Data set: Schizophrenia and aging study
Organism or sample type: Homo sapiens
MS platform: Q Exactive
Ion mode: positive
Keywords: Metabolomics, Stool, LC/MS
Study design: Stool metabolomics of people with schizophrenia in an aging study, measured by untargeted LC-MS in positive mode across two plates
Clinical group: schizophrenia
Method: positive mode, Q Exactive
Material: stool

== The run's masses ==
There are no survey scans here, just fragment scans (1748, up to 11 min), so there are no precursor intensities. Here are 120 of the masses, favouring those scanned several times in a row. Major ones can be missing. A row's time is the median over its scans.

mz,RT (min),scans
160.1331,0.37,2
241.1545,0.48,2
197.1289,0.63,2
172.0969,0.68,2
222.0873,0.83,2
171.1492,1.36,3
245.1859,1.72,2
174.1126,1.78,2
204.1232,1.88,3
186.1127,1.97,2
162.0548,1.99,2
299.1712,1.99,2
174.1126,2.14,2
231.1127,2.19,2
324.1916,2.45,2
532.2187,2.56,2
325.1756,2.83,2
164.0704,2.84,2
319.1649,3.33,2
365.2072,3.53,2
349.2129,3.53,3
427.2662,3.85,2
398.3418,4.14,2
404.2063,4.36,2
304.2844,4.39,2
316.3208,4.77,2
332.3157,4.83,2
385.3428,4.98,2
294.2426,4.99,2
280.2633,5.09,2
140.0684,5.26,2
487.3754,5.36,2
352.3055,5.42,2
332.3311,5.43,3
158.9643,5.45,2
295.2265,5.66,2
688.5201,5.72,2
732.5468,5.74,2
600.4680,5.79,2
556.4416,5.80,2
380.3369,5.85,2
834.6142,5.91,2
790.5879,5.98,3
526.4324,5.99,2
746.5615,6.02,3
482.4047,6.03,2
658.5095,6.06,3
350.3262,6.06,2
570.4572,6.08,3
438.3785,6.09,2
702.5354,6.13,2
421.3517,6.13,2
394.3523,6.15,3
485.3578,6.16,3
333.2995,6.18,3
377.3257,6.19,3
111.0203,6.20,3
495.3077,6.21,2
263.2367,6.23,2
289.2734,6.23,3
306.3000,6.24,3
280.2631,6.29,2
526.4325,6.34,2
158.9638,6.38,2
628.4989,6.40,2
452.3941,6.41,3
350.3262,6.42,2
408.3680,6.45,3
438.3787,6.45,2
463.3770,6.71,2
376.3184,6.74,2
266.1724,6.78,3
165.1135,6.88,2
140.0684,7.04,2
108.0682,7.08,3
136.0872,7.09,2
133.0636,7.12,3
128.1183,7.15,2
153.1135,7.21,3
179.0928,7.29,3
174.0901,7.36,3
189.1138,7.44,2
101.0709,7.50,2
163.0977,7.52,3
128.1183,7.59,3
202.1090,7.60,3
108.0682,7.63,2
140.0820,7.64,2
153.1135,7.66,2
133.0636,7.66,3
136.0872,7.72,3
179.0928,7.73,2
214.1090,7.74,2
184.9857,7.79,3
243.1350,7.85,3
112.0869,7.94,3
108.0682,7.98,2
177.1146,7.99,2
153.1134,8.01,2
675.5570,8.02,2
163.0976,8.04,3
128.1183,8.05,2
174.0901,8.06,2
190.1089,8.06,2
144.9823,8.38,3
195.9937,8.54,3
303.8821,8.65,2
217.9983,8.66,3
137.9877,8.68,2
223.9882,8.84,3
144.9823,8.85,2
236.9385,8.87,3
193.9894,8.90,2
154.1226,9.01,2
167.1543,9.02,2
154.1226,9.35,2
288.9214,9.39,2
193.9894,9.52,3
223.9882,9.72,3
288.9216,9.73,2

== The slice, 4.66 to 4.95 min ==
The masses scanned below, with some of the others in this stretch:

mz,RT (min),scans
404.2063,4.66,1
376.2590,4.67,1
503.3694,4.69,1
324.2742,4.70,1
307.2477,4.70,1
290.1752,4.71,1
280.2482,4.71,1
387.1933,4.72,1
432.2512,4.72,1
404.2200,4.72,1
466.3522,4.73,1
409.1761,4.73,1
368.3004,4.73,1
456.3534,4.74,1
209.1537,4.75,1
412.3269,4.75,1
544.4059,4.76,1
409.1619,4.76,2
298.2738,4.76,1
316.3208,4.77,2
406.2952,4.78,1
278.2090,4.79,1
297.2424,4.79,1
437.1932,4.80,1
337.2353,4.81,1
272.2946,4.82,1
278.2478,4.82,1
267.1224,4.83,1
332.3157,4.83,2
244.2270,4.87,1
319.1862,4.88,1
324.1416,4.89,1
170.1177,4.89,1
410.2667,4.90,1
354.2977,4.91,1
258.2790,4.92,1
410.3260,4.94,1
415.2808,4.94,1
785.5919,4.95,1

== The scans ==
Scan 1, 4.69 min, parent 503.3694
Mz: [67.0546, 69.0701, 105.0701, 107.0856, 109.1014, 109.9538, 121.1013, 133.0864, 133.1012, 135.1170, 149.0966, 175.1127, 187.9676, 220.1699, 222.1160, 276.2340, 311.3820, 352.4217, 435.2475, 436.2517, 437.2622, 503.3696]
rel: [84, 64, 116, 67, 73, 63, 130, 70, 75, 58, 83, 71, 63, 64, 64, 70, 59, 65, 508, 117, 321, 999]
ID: Small ions: 149.0966 C10H13O+, 133.1012 C10H13+, 121.1013 C9H13+, 105.0701 C8H9+, 67.0546 C5H7+.

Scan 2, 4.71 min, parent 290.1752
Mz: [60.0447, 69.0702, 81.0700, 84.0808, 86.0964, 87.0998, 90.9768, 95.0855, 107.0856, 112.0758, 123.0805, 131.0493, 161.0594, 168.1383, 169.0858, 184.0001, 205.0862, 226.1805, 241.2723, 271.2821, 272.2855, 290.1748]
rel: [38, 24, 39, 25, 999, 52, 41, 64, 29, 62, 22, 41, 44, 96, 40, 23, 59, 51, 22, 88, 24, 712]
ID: C17H23NO3, [M+H]+: Tetrahydropiperine or an isomer (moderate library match). O=C(CCCCc1ccc2c(c1)OCO2)N1CCCCC1

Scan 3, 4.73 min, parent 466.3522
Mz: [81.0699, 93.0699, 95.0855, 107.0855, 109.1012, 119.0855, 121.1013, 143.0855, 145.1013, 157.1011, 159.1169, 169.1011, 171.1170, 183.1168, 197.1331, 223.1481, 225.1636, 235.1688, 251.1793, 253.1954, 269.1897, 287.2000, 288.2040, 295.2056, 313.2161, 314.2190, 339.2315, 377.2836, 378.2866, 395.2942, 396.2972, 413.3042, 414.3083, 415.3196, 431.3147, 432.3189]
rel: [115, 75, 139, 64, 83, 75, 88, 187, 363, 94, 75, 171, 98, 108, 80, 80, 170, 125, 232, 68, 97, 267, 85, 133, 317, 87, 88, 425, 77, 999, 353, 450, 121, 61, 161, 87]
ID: Likely formula C27H44O5 ([M+NH4]+, ion C27H48NO5+). Estimated probability 0.98. Class: Steroids and steroid derivatives.
Candidates for C27H44O5 [M+NH4]+, with the chance of each: 3alpha,12alpha-Dihydroxy-7-oxo-5beta-cholestan-26-oic acid, CC(CCCC(C)C1CCC2C3C(=O)CC4CC(O)CCC4(C)C3CC(O)C12C)C(=O)O: 0.15 | CC1(C)CCC(C(C)(O)C2CCC3(O)C4=CCC5CC(O)C(O)CC5(C)C4CCC23C)O1: 0.04 | other: 0.81

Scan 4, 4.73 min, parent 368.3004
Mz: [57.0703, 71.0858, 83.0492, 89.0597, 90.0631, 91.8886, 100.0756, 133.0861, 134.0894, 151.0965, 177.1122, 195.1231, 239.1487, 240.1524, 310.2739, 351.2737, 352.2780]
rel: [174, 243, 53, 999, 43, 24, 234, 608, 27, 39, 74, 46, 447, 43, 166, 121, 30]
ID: Ion formula C18H42NO6+; adduct and structure open. Estimated probability 1.00.

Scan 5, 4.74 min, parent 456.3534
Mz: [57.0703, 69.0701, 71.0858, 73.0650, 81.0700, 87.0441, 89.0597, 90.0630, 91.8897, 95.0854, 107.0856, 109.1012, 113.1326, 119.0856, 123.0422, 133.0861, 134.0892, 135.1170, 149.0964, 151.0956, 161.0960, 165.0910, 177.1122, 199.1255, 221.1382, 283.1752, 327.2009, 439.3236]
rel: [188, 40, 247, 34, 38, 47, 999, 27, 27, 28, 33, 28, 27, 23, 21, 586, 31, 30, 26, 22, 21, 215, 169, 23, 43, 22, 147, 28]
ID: Likely formula C22H46O8 ([M+NH4]+, ion C22H50NO8+). Estimated probability 0.97.
Candidates for C22H46O8 [M+NH4]+, with the chance of each: CCCCCCCCOCCOCCOCCOCCOCCOCCOCCO: 0.47 | CCCCC(CC)COCCOCCOCCOCCOCCOCCOCCO: 0.09 | other: 0.44

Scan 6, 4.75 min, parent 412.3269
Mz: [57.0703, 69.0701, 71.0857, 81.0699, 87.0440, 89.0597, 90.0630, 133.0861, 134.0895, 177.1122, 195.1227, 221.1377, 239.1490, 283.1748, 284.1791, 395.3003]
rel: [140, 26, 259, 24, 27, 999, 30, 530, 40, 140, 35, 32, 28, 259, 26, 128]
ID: Likely formula C20H42O7 ([M+NH4]+, ion C20H46NO7+). Estimated probability 0.97.
Candidates for C20H42O7 [M+NH4]+, with the chance of each: CCCCCCCCOCCOCCOCCOCCOCCOCCO: 0.47 | CCCCC(CC)COCCOCCOCCOCCOCCOCCO: 0.04 | other: 0.49

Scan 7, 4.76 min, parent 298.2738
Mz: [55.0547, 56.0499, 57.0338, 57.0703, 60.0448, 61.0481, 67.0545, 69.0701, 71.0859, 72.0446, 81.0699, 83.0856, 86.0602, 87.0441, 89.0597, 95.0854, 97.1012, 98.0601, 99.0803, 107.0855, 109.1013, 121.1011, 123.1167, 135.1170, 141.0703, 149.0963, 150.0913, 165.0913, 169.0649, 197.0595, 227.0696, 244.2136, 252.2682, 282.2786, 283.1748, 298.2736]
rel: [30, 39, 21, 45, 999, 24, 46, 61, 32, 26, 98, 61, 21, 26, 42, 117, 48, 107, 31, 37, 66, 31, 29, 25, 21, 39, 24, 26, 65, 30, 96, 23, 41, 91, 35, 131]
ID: Ion formula C18H36NO2+; adduct and structure open. Estimated probability 0.99.

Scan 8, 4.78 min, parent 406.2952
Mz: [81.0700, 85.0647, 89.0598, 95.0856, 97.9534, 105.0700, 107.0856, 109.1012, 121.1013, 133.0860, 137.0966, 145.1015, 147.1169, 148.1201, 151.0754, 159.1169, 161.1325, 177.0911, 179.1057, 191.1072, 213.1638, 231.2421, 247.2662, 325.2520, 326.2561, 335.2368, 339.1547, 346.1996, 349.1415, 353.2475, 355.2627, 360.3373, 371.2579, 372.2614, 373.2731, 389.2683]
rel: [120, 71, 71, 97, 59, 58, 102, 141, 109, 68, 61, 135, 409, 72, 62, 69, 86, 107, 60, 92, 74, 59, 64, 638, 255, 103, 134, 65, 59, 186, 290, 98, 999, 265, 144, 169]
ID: Ion formula C24H40NO4+; adduct and structure open. Estimated probability 1.00.

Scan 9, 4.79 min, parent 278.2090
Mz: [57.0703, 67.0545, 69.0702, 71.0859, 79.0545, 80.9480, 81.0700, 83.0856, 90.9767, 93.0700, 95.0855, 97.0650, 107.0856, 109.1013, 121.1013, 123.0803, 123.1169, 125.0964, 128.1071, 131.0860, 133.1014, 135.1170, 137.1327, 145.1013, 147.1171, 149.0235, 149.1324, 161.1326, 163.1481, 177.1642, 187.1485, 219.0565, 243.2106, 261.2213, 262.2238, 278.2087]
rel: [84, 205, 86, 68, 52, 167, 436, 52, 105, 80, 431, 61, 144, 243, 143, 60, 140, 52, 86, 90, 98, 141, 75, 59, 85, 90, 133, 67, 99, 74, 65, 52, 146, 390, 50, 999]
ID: Ion formula C15H29NNaO2+; adduct and structure open. Another ion of the same compound would help confirm this. Estimated probability 0.96.

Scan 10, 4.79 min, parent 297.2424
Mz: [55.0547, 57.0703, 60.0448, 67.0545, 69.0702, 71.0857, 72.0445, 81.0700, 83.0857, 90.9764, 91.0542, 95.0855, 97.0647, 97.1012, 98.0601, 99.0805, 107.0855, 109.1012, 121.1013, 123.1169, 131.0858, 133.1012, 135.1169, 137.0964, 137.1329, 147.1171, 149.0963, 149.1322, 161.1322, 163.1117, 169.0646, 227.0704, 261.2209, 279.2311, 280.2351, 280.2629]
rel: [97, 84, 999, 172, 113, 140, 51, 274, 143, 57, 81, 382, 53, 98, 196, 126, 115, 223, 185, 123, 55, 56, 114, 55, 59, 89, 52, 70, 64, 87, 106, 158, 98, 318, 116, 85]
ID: Ion formula C18H33O3+; adduct and structure open. Estimated probability 1.00.

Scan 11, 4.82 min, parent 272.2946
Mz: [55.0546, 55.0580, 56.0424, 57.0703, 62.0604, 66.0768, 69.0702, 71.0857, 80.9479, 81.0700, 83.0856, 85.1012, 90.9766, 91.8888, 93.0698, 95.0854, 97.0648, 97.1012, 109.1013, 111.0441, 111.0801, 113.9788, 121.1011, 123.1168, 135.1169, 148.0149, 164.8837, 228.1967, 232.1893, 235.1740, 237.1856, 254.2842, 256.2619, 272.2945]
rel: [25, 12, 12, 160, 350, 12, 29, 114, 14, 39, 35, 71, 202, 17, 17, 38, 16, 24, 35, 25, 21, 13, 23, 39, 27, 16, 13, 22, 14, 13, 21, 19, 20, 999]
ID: Likely formula C17H37NO ([M+H]+, ion C17H38NO+). Estimated probability 0.92.

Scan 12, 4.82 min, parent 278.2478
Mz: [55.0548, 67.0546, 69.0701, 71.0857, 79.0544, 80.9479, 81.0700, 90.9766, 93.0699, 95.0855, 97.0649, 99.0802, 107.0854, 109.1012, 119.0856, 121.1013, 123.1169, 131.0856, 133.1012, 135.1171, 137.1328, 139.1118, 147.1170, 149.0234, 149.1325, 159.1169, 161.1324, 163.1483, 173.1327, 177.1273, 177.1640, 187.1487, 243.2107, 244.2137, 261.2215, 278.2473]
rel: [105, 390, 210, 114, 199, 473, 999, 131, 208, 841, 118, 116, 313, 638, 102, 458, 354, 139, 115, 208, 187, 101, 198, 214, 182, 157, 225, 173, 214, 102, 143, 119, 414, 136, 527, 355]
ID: Ion formula C18H32NO+; adduct and structure open. Estimated probability 0.96.

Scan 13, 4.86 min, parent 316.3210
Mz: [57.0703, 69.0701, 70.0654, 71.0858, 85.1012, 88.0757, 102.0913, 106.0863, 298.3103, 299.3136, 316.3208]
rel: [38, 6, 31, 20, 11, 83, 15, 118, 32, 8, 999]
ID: Ion formula C19H42NO2+; adduct and structure open. Estimated probability 1.00.

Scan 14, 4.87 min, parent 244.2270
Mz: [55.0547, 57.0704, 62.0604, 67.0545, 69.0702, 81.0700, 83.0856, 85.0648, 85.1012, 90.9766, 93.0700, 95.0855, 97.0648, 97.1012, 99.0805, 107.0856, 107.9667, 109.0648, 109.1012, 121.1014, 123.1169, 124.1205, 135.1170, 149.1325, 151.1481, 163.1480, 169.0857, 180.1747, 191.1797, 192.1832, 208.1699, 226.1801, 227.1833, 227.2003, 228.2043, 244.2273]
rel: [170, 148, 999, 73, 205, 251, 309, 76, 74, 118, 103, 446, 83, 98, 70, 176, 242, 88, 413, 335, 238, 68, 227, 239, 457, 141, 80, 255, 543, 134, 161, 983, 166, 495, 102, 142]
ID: N-acylethanolamine; NAE 12:0; C14H29NO2; [M+H]+.

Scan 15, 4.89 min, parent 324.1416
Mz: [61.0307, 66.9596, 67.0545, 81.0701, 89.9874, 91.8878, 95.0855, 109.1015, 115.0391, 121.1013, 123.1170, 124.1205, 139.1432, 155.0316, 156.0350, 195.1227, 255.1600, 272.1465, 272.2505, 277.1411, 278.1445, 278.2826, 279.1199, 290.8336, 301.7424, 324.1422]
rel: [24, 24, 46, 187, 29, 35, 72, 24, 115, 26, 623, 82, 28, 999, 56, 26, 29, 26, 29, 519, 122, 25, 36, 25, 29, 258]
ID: Likely formula C14H23NO6 ([M+Na]+, ion C14H23NNaO6+). Estimated probability 0.96.

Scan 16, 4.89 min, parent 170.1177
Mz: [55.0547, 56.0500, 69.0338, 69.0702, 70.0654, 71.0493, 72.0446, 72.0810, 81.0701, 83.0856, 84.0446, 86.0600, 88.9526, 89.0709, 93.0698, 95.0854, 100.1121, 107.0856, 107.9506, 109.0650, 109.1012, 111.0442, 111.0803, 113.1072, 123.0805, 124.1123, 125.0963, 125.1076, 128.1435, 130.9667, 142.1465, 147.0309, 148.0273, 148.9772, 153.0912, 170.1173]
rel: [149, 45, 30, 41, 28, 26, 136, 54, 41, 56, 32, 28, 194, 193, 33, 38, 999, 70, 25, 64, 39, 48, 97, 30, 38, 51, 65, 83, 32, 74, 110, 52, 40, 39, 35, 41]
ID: Likely formula C9H15NO2 ([M+H]+, ion C9H16NO2+). Estimated probability 0.83.

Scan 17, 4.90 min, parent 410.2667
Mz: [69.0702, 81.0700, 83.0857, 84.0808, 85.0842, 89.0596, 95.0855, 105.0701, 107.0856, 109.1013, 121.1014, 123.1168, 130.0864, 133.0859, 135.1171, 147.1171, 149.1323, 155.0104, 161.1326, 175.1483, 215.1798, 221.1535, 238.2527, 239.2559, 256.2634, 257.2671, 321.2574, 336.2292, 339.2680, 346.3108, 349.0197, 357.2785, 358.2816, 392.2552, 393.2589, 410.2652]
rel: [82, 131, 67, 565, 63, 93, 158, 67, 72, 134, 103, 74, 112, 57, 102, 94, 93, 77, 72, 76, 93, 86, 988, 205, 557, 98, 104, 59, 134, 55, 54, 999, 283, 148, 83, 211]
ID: Likely formula C19H40NO6P ([M+H]+, ion C19H41NO6P+). Estimated probability 0.71.

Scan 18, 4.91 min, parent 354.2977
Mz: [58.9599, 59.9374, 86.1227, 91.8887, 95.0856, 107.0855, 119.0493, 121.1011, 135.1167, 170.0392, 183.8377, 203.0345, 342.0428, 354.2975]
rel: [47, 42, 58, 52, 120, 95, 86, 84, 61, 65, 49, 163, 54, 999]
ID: Ion formula probably C19H41NNaO3+. Another ion of the same compound would help confirm this.

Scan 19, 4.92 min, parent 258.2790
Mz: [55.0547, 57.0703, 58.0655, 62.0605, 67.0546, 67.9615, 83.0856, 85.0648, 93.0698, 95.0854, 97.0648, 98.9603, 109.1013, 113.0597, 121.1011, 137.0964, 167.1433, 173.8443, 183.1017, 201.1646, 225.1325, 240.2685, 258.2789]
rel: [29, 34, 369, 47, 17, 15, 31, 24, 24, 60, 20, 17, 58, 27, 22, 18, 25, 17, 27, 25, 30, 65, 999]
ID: Ion formula C16H36NO+; adduct and structure open. Estimated probability 0.99.

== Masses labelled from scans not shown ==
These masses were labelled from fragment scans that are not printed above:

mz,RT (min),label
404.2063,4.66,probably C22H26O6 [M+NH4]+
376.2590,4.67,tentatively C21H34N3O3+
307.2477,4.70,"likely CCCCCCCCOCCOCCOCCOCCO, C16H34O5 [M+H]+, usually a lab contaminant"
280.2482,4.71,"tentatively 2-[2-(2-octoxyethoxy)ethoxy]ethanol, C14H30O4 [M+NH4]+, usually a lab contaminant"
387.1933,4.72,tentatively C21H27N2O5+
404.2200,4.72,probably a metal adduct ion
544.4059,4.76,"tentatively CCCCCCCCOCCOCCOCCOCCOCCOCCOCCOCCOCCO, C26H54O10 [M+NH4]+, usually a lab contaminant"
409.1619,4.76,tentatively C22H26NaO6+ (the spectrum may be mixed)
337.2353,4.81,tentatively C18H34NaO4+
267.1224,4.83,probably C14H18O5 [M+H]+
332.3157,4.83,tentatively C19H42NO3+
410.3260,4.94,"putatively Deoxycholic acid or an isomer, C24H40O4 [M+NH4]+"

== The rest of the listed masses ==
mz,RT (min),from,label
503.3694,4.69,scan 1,unlabelled
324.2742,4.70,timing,"probably [M+NH4]+ of the molecule that gives 307.2477 (likely CCCCCCCCOCCOCCOCCOCCO), usually a lab contaminant"
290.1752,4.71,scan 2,"tentatively Tetrahydropiperine or an isomer, C17H23NO3 [M+H]+"
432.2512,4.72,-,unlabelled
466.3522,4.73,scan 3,probably C27H44O5 [M+NH4]+
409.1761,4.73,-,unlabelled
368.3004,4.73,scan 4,"C18H42NO6+, in a PEG-type series, so probably a contaminant"
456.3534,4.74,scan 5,"probably C22H46O8 [M+NH4]+, in a PEG-type series, so probably a contaminant"
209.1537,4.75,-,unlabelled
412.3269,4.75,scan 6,"probably C20H42O7 [M+NH4]+, in a PEG-type series, so probably a contaminant"
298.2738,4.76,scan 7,C18H36NO2+
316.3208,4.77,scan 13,C19H42NO2+
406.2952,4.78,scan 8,C24H40NO4+
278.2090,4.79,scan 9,probably C15H29NNaO2+
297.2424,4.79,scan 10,C18H33O3+
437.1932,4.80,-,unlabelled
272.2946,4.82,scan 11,probably C17H37NO [M+H]+
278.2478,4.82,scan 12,C18H32NO+
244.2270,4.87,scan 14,"NAE 12:0, C14H29NO2 [M+H]+"
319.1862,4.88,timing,probably [M+NH4]+ of the molecule that gives 324.1416 (C14H23NO6)
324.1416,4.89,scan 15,probably C14H23NO6 [M+Na]+
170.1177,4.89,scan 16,probably C9H15NO2 [M+H]+
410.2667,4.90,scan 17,probably C19H40NO6P [M+H]+
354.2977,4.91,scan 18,tentatively C19H41NNaO3+
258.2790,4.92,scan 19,C16H36NO+
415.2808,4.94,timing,probably [M+Na]+ of the molecule that gives 410.3260 (putatively Deoxycholic acid or an isomer)
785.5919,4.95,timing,probably [2M+H]+ of the molecule that gives 410.3260 (putatively Deoxycholic acid or an isomer)

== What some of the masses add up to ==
- At 4.70 min, 2 masses probably come from one molecule, likely CCCCCCCCOCCOCCOCCOCCO (C16H34O5), usually a lab contaminant: 307.2477 [M+H]+ and 324.2742 [M+NH4]+.
- At 4.89 min, 2 masses probably come from one molecule, C14H23NO6: 324.1416 [M+Na]+ and 319.1862 [M+NH4]+.
- At 4.94 min, 3 masses probably come from one molecule, putatively Deoxycholic acid or an isomer (C24H40O4): 410.3260 [M+NH4]+, 415.2808 [M+Na]+ and 785.5919 [2M+H]+.